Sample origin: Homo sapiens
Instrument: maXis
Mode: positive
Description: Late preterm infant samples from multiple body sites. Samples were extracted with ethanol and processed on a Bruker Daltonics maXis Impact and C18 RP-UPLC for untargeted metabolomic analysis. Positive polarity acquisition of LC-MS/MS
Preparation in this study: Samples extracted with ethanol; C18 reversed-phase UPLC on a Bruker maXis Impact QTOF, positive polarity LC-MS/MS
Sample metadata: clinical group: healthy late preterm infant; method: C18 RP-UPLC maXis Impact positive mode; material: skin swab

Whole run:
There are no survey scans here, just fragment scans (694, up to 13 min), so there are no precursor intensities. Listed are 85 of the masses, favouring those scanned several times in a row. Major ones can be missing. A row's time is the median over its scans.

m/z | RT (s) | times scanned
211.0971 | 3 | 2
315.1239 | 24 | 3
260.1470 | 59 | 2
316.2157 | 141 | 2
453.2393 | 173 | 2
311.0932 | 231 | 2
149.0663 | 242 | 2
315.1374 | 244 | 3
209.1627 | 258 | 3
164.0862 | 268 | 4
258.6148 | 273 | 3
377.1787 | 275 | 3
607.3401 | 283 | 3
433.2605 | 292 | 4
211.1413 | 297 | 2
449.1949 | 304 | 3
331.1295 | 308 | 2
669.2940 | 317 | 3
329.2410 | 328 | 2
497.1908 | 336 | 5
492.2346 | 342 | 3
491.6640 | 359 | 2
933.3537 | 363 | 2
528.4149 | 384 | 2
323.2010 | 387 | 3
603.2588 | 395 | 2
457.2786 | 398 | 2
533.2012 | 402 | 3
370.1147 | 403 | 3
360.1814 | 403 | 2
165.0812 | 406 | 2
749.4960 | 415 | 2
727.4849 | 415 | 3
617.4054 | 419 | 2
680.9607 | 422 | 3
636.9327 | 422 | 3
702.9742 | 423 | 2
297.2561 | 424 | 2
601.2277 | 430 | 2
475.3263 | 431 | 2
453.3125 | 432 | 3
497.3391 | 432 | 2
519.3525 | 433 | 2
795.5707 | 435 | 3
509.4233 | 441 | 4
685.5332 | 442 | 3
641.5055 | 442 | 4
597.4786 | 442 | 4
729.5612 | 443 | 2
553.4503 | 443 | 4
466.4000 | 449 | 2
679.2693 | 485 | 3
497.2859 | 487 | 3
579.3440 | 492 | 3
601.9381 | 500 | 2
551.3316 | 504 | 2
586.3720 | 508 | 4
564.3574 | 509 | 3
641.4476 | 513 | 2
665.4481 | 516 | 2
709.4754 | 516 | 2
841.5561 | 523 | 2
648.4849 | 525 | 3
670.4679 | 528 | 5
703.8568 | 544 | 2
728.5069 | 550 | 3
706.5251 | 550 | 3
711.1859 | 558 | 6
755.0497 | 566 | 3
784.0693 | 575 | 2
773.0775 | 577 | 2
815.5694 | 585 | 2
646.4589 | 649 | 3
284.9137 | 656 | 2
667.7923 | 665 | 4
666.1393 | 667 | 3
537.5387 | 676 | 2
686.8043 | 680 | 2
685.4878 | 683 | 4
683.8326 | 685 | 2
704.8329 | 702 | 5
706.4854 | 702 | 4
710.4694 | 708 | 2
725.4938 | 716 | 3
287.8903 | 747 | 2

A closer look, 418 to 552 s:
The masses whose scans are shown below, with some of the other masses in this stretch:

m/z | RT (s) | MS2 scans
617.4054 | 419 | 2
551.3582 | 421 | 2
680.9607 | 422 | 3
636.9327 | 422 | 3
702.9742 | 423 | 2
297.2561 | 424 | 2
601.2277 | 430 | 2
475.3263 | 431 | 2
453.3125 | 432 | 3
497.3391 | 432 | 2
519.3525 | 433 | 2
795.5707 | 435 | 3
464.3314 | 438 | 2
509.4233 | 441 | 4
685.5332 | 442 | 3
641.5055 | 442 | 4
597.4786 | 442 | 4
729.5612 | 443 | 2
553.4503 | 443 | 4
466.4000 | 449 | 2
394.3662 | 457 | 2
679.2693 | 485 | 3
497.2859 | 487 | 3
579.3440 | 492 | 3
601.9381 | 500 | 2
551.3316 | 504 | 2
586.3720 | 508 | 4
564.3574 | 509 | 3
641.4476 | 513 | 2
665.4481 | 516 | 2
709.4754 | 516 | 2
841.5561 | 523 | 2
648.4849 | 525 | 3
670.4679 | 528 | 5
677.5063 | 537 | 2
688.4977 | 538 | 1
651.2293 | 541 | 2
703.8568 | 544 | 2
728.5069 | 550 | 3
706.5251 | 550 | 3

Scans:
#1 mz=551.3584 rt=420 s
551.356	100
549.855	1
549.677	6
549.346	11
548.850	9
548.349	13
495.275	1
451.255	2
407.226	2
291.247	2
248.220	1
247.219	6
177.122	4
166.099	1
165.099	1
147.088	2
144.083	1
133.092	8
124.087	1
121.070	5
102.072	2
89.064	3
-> Ion formula probably C29H52NaO8+. This ion alone may not settle the call.

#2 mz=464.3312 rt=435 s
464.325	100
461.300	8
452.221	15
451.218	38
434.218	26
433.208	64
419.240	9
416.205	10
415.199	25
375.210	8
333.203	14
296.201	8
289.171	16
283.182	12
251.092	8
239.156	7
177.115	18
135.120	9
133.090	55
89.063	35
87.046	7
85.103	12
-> Fragments with one fitting formula: 87.046 C4H7O2+, 85.103 C6H13+.

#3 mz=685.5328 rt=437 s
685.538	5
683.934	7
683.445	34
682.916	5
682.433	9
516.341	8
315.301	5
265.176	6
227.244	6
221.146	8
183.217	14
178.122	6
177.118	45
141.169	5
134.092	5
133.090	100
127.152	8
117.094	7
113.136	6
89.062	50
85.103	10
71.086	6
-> Fragments with one fitting formula: 85.103 C6H13+, 71.086 C5H11+.

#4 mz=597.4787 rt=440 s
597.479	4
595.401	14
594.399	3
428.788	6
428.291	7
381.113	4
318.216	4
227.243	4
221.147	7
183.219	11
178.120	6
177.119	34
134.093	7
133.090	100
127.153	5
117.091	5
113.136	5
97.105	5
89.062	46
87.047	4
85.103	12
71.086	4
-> Fragments with one fitting formula: 89.062 C4H9O2+, 85.103 C6H13+. Commonly read as 89.062 (polyethylene glycol unit), though other structures fit.

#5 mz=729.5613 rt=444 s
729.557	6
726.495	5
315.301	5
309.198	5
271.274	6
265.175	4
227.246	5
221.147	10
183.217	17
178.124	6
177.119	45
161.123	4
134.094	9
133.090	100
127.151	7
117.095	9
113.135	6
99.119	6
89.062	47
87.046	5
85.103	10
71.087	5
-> Fragments with one fitting formula: 99.119 C7H15+, 87.046 C4H7O2+, 85.103 C6H13+.

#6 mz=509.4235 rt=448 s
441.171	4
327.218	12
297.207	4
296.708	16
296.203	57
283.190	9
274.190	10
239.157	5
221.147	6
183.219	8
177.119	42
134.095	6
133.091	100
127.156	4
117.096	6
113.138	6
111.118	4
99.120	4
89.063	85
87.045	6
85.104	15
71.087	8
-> Fragments with one fitting formula: 87.045 C4H7O2+, 71.087 C5H11+.

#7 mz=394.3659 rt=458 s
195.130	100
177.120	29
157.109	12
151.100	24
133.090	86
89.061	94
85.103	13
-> Fragments with one fitting formula: 89.061 C4H9O2+, 85.103 C6H13+. Commonly read as 89.061 (polyethylene glycol unit), though other structures fit.

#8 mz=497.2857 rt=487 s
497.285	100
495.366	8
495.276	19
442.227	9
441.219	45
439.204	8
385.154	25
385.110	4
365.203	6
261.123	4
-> Likely formula C28H43O4P ([M+Na]+, ion C28H43NaO4P+). This ion alone may not settle the call. (p = 0.87).
Peak assignments: 497.285: precursor | 441.219: C24H35NaO4P+ loss of C4H8 | 439.204: C24H33NaO4P+ loss of C4H10 | 385.154: C20H27NaO4P+

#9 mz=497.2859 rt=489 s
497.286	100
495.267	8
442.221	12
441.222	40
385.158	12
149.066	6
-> Likely formula C28H43O4P ([M+Na]+, ion C28H43NaO4P+). This ion alone may not settle the call. (p = 0.83).
Peak assignments: 497.286: precursor | 441.222: C24H35NaO4P+ loss of C4H8 | 385.158: C20H27NaO4P+

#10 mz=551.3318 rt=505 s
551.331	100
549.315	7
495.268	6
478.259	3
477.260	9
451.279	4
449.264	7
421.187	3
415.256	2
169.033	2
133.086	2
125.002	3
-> Likely formula C33H43FN2O4 ([M+H]+, ion C33H44FN2O4+). This scan alone may not settle the call. (p = 0.70).
Peak assignments: 551.331: precursor | 495.268: C29H36FN2O4+ loss of C4H8 | 477.260: C29H34FN2O3+ loss of C4H10O
Possible structures for C33H43FN2O4 [M+H]+ (probability): Cc1nc2c(cc(C3CCC(C)(C)CC3)n2C)c(-c2cc(F)c3c(c2C)CCCO3)c1C(OC(C)(C)C)C(=O)O, p=0.27 | something else, p=0.73

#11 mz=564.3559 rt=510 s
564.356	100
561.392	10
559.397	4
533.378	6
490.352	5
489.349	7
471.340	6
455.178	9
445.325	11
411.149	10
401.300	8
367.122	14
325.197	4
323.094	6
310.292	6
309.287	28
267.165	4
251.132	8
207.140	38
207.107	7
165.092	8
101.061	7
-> Losses from the precursor: C2H2O3 to 490.352. Fragments with one fitting formula: 101.061 C5H9O2+.

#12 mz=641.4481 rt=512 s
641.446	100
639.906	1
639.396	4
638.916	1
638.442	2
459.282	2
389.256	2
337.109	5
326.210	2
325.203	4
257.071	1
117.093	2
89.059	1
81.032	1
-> Fragments with one fitting formula: 117.093 C6H13O2+, 89.059 C4H9O2+. Commonly read as 89.059 (polyethylene glycol unit), though other structures fit.

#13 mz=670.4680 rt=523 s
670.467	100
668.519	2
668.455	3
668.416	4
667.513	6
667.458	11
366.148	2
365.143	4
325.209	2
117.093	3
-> Ion formula probably C38H65NNaO7+. This ion alone may not settle the call.

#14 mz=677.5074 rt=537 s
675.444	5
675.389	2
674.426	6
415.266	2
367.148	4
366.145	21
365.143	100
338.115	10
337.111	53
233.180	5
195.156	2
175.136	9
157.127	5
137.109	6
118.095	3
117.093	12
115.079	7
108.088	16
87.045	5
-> Ion formula probably C37H70N2NaO7+. This scan alone may not settle the call.

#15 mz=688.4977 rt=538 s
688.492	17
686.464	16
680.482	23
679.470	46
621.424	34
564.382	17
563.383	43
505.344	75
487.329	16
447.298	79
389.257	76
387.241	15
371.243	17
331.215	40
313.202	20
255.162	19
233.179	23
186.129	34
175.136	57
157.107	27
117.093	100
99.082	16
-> Ion formula probably C37H70NO10+. This ion alone may not settle the call. (p = 0.75).
Peak assignments: 564.382: C28H54NO10+ | 563.383: C29H55O10+ | 487.329: C26H47O8+ | 447.298: C23H43O8+ | 389.257: C20H37O7+ | 387.241: C20H35O7+ | 371.243: C20H35O6+ | 313.202: C17H29O5+ | 186.129: C13H16N+ | 117.093: C6H13O2+ | 99.082: C6H11O+

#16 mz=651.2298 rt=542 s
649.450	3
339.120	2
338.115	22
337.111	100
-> Tentative formulas, best first: C31H39O15+ 0.24.

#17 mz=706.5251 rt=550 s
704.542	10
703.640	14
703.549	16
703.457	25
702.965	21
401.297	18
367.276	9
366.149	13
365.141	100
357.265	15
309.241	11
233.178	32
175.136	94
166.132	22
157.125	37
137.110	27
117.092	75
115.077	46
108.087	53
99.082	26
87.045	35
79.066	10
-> Ion formula probably C41H73NO6P+. This ion alone may not settle the call. (p = 0.61).
Peak assignments: 309.241: C19H33O3+ | 117.092: C6H13O2+ | 115.077: C6H11O2+ | 99.082: C6H11O+ | 87.045: C4H7O2+

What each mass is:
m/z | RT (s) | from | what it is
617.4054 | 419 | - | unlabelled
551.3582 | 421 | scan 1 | tentatively C29H52NaO8+
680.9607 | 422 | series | likely an ethoxylated polymer, in a series with steps of C2H4O
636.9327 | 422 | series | likely an ethoxylated polymer, in a series with steps of C2H4O
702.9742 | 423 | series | likely an ethoxylated polymer, in a series with steps of C2H4O
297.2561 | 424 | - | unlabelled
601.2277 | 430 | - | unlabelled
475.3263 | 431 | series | likely an ethoxylated polymer, in a series with steps of C2H4O
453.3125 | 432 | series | likely an ethoxylated polymer, in a series with steps of C2H4O
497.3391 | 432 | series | likely an ethoxylated polymer, in a series with steps of C2H4O
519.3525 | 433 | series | likely an ethoxylated polymer, in a series with steps of C2H4O
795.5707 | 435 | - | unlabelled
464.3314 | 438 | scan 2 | unlabelled
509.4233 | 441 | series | likely an ethoxylated polymer, in a series with steps of C2H4O
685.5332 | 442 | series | likely an ethoxylated polymer, in a series with steps of C2H4O
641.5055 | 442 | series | likely an ethoxylated polymer, in a series with steps of C2H4O
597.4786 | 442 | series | likely an ethoxylated polymer, in a series with steps of C2H4O
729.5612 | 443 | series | likely an ethoxylated polymer, in a series with steps of C2H4O
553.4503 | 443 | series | likely an ethoxylated polymer, in a series with steps of C2H4O
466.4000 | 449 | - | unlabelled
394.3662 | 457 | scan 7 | unlabelled
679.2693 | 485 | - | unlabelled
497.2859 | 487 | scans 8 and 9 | probably C28H43O4P [M+Na]+
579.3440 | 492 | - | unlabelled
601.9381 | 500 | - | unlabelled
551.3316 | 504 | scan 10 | probably C33H43FN2O4 [M+H]+
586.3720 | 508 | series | likely an ethoxylated polymer, in a series with steps of C2H4O
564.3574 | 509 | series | likely an ethoxylated polymer, in a series with steps of C2H4O
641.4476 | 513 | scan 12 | unlabelled
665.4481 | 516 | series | likely an ethoxylated polymer, in a series with steps of C2H4O
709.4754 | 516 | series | likely an ethoxylated polymer, in a series with steps of C2H4O
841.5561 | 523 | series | likely an ethoxylated polymer, in a series with steps of C2H4O
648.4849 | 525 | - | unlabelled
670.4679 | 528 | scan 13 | tentatively C38H65NNaO7+
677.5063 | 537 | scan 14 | tentatively C37H70N2NaO7+
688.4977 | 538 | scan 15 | tentatively C37H70NO10+
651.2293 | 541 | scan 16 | unlabelled
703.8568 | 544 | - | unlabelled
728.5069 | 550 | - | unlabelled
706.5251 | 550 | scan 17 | tentatively C41H73NO6P+